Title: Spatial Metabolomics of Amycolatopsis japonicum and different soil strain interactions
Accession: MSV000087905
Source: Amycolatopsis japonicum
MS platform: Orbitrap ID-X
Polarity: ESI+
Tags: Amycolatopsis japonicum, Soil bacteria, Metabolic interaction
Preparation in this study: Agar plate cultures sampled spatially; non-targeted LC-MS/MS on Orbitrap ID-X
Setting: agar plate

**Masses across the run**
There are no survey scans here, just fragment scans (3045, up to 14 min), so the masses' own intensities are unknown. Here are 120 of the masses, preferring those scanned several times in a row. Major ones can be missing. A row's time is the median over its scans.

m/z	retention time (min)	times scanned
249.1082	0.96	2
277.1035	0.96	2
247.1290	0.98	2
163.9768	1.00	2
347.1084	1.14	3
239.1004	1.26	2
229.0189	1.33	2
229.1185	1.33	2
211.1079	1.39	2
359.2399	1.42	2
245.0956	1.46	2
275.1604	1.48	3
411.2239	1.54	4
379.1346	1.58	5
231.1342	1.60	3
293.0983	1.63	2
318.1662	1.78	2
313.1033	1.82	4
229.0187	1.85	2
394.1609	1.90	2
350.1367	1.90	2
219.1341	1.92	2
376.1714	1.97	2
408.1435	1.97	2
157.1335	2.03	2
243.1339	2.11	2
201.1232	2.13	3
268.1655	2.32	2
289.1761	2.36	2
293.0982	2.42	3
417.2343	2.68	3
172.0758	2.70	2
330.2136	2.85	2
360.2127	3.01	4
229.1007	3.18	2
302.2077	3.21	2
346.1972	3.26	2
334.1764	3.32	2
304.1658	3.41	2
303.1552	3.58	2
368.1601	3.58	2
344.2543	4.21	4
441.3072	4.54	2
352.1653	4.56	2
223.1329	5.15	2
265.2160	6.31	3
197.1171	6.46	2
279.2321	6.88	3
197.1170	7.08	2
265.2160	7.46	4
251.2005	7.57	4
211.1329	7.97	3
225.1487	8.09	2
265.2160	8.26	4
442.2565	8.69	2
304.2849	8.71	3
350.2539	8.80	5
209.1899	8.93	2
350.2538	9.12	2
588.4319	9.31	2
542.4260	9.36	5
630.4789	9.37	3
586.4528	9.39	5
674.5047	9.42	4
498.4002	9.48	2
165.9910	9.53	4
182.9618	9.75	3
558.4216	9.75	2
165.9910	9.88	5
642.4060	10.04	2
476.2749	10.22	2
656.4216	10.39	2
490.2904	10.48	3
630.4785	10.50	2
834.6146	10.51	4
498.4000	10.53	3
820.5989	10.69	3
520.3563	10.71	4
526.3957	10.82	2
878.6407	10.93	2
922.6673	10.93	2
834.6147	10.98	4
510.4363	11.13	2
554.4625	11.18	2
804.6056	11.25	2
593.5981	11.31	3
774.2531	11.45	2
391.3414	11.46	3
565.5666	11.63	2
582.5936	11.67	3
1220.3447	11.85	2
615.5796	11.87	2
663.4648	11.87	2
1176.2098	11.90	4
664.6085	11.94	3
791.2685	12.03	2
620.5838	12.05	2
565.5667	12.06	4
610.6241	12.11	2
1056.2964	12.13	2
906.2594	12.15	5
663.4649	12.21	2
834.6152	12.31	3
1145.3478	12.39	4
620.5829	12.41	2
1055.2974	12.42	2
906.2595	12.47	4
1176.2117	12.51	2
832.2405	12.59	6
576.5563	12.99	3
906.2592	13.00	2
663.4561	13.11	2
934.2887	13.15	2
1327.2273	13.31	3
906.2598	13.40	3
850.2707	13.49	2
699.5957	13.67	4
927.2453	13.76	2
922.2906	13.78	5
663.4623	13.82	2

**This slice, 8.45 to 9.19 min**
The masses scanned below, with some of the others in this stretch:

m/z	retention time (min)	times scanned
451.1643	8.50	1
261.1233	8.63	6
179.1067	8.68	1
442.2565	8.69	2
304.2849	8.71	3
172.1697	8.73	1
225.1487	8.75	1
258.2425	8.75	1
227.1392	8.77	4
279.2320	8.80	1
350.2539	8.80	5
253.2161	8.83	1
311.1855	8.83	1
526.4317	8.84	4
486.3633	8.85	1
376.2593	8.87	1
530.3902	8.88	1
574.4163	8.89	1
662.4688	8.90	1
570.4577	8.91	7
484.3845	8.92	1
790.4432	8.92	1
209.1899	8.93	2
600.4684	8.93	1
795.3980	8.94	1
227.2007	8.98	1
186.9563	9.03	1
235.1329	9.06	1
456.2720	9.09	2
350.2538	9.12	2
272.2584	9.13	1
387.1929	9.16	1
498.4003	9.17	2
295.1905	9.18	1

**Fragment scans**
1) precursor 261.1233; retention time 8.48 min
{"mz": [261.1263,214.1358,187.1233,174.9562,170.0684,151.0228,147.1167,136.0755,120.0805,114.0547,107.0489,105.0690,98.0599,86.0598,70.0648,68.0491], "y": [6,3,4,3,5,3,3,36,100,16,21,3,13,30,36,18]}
The ion is C14H17N2O3+. Confidence 1.00. Likely class: Carboxylic acids and derivatives.

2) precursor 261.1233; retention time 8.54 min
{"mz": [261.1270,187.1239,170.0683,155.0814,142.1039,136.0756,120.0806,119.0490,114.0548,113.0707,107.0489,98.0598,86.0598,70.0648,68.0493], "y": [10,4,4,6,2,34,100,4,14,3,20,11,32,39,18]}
The ion is C14H17N2O3+. Confidence 1.00. Likely class: Carboxylic acids and derivatives.

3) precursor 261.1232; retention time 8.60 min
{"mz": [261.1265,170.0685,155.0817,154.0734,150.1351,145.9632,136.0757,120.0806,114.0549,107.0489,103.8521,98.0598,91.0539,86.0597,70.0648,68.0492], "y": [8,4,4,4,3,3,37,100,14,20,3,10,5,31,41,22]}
Likely formula C14H16N2O3 ([M+H]+, ion C14H17N2O3+). Confidence 0.94. Likely class: Carboxylic acids and derivatives.

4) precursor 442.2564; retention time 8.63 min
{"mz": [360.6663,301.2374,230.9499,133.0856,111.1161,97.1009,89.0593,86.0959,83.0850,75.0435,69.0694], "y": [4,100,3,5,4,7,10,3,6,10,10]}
The ion is C19H41NO8P+. Confidence 0.93. Likely class: Glycerophospholipids.

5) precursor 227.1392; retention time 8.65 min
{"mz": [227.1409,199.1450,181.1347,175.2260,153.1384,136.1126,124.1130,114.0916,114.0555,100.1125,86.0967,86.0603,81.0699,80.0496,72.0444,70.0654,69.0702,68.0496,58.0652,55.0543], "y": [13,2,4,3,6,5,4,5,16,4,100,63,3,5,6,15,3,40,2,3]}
Formula C11H18N2O3, ion [M+H]+. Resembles cyclo(L-Leu-L-4-Hyp) (C1C(O)CN2C(=O)C(CC(C)C)NC(=O)C12) but not peak for peak; possibly an isomer.

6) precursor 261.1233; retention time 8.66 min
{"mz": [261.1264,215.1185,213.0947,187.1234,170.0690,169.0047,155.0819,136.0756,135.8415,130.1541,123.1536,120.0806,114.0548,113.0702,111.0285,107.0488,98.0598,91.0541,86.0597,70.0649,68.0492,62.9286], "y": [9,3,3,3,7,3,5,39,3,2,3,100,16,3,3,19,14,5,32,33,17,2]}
The ion is C14H17N2O3+. Confidence 1.00. Likely class: Carboxylic acids and derivatives.

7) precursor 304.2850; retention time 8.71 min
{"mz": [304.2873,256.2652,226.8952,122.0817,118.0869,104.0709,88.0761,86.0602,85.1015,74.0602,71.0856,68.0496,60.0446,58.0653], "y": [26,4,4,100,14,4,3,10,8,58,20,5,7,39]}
Likely formula C17H37NO3 ([M+H]+, ion C17H38NO3+). Confidence 0.79.
Possible structures for C17H37NO3 [M+H]+ (probability):
- N,N-bis(2-hydroxyethyl)tridecan-1-amine oxide, CCCCCCCCCCCCC[N+]([O-])(CCO)CCO (0.51)
- CCCCCCCCCCCC(C)[N+]([O-])(CCO)CCO (in silico) (0.03)
- none of these (0.46)

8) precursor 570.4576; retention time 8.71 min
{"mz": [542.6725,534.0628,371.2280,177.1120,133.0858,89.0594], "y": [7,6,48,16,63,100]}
Likely formula C29H60O9 ([M+NH4]+, ion C29H64NO9+). Confidence 0.95. Likely class: Organooxygen compounds.
Possible structures for C29H60O9 [M+NH4]+ (probability):
- CCCCCCCCCCCC(C)OCCOCCOCCOCCOCCOCCOCCOCCO (0.26)
- CCCCCCCCCCCCCOCCOCCOCCOCCOCCOCCOCCOCCO (0.14)
- CCCCCCCCCCC(CC)OCCOCCOCCOCCOCCOCCOCCOCCO (in silico) (0.04)
- CCCCCCC(CCCCCC)OCCOCCOCCOCCOCCOCCOCCOCCO (in silico) (0.03)
- none of these (0.53)

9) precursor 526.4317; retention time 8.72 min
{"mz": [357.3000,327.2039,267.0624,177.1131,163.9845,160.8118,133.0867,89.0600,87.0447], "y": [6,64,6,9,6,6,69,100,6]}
The ion is C27H60NO8+. This scan alone may not settle the call.

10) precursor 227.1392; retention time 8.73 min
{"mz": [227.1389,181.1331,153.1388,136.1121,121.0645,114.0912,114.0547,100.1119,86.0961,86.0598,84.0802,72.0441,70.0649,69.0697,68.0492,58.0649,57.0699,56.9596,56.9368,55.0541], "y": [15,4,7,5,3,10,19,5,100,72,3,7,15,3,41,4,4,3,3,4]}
Formula C11H18N2O3, ion [M+H]+. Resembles cyclo(L-Leu-L-4-Hyp) (CC(C)CC1NC(=O)C2CC(O)CN2C1=O) but not peak for peak; possibly an isomer.

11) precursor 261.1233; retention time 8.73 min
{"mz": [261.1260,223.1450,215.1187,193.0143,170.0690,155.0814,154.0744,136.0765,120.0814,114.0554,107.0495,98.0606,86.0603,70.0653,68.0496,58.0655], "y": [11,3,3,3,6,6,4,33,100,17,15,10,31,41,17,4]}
Likely formula C14H16N2O3 ([M+H]+, ion C14H17N2O3+). Confidence 0.94. Likely class: Carboxylic acids and derivatives.

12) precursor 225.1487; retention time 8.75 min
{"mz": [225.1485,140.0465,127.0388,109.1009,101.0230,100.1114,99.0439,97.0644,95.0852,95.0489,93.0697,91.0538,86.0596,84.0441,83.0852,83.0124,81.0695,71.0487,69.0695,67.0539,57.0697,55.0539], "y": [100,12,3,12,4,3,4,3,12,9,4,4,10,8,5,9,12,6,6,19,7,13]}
Low-mass fragments fit 109.1009 C8H13+, 95.0852 C7H11+, 81.0695 C6H9+, 67.0539 C5H7+, 55.0539 C4H7+. Formula: undetermined. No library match.

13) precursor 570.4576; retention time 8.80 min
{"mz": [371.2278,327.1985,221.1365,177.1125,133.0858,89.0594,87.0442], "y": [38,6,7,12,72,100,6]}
Likely formula C29H60O9 ([M+NH4]+, ion C29H64NO9+). Confidence 0.96. Likely class: Organooxygen compounds.
Possible structures for C29H60O9 [M+NH4]+ (probability):
- CCCCCCCCCCCC(C)OCCOCCOCCOCCOCCOCCOCCOCCO (0.26)
- CCCCCCCCCCCCCOCCOCCOCCOCCOCCOCCOCCOCCO (0.14)
- CCCCCCCCCCC(CC)OCCOCCOCCOCCOCCOCCOCCOCCO (in silico) (0.04)
- CCCCCCC(CCCCCC)OCCOCCOCCOCCOCCOCCOCCOCCO (in silico) (0.03)
- none of these (0.53)

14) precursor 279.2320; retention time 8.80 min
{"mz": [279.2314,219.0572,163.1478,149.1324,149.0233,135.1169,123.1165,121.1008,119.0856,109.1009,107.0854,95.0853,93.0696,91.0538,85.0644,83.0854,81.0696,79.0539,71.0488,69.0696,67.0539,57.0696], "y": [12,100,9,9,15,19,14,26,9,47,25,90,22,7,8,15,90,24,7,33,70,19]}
The ion is C18H31O2+. Confidence 1.00.

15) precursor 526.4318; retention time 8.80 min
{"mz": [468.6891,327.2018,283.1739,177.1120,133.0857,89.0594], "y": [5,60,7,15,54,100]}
Likely formula C27H56O8 ([M+NH4]+, ion C27H60NO8+). Confidence 0.99. Likely class: Organooxygen compounds.
Possible structures for C27H56O8 [M+NH4]+ (probability):
- CCCCCCCCCCCCCOCCOCCOCCOCCOCCOCCOCCO (0.19)
- CCCCCCCCCCCC(C)OCCOCCOCCOCCOCCOCCOCCO (in silico) (0.10)
- none of these (0.71)

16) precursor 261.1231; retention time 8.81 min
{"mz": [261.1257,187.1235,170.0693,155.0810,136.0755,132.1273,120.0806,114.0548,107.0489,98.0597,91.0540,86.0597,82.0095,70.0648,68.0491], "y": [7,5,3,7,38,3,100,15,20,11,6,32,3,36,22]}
The ion is C14H17N2O3+. Confidence 1.00. Likely class: Carboxylic acids and derivatives.

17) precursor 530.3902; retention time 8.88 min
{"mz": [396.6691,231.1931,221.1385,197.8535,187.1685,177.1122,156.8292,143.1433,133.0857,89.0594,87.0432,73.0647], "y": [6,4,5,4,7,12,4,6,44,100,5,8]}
Tentatively CCCCCCCOCCOCCOCCOCCOCCOCCOCCOCCOCCO (C25H52O10, [M+NH4]+). Confidence 0.62. Likely class: Organooxygen compounds.
Possible structures for C25H52O10 [M+NH4]+ (probability):
- CCCCCCCOCCOCCOCCOCCOCCOCCOCCOCCOCCO (0.62)
- none of these (0.38)

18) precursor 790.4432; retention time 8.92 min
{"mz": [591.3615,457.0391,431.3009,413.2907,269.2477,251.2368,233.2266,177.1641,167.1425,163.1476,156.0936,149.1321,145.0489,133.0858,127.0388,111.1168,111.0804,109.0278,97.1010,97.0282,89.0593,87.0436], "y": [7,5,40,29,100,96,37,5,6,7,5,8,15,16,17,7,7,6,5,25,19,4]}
Low-mass fragments fit 149.1321 C11H17+, 133.0858 C6H13O3+, 127.0388 C6H7O3+, 97.0282 C5H5O2+, 89.0593 C4H9O2+. Commonly read as 133.0858 (polyethylene glycol unit), 89.0593 (polyethylene glycol unit), though other structures fit. Formula: undetermined. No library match.

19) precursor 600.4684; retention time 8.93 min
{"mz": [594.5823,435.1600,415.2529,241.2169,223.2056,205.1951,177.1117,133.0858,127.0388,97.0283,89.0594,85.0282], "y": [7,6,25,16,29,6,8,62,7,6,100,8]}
[M+NH4]+ of C30H62O10; a weak lead is Polidocanol, CCCCCCCCCCCCOCCOCCOCCOCCOCCOCCOCCOCCOCCO or something close to it. Confidence 0.54.

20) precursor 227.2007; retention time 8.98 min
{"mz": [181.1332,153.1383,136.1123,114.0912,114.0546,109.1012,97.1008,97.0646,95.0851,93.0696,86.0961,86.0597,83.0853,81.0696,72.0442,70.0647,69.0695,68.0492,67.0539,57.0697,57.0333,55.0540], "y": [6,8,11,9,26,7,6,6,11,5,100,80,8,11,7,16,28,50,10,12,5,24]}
Low-mass fragments fit 95.0851 C7H11+, 81.0696 C6H9+, 69.0695 C5H9+, 57.0697 C4H9+, 55.0540 C4H7+. Formula: undetermined. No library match.

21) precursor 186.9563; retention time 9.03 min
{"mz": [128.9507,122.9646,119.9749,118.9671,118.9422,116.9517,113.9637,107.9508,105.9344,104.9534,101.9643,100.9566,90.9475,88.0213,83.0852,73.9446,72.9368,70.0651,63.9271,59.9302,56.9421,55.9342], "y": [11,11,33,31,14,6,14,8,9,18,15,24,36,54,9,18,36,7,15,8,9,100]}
Reads as inorganic or metal-containing ion. Confidence 0.80.

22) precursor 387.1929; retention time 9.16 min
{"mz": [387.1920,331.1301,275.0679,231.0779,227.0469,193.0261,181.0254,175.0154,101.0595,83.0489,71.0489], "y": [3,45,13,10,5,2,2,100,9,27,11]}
Losses from the precursor: C4H8 to 331.1301. Low-mass fragments fit 101.0595 C5H9O2+, 83.0489 C5H7O+, 71.0489 C4H7O+. Candidate ion formulas, none certain: C19H32O6P+ 0.50; C24H28NaO3+ 0.09. Top candidate: [M+H]+ of C19H31O6P. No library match.

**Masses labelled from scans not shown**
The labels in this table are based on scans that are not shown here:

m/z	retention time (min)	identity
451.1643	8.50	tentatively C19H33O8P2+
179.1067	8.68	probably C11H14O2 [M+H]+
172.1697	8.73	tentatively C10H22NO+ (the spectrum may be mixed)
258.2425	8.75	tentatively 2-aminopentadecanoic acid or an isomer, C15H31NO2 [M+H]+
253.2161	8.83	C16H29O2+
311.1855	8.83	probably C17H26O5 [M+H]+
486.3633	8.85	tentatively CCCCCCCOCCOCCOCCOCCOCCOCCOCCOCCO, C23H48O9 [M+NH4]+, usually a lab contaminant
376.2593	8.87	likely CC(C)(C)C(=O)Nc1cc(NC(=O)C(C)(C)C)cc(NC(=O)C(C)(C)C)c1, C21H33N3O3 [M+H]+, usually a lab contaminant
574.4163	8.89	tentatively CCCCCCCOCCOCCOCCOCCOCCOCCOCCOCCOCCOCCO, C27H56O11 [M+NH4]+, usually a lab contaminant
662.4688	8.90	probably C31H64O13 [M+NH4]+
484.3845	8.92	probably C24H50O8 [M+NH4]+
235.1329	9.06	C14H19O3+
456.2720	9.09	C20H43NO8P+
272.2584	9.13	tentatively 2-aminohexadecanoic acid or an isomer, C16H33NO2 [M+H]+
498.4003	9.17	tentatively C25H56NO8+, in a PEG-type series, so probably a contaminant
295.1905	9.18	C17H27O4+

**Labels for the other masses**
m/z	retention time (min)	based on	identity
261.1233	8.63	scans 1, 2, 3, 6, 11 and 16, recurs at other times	probably C14H16N2O3 [M+H]+ (perhaps background, or a peak's tail)
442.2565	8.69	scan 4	C19H41NO8P+
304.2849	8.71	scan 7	probably C17H37NO3 [M+H]+
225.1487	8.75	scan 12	unassigned
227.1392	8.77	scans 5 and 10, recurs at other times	tentatively cyclo(L-Leu-L-4-Hyp) or an isomer, C11H18N2O3 [M+H]+ (perhaps background, or a peak's tail)
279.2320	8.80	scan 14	C18H31O2+
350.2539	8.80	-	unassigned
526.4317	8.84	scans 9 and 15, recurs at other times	probably C27H56O8 [M+NH4]+ (perhaps background, or a peak's tail)
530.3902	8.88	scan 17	tentatively CCCCCCCOCCOCCOCCOCCOCCOCCOCCOCCOCCO, C25H52O10 [M+NH4]+, usually a lab contaminant
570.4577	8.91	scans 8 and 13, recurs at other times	probably C29H60O9 [M+NH4]+ (perhaps background, or a peak's tail)
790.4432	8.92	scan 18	unassigned
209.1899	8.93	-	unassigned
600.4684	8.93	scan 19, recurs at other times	tentatively Polidocanol or an isomer, C30H62O10 [M+NH4]+, usually a lab contaminant (perhaps background, or a peak's tail)
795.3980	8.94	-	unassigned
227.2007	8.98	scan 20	unassigned
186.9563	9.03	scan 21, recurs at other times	probably an inorganic or metal-containing ion (perhaps background, or a peak's tail)
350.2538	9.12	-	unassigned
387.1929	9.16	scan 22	unassigned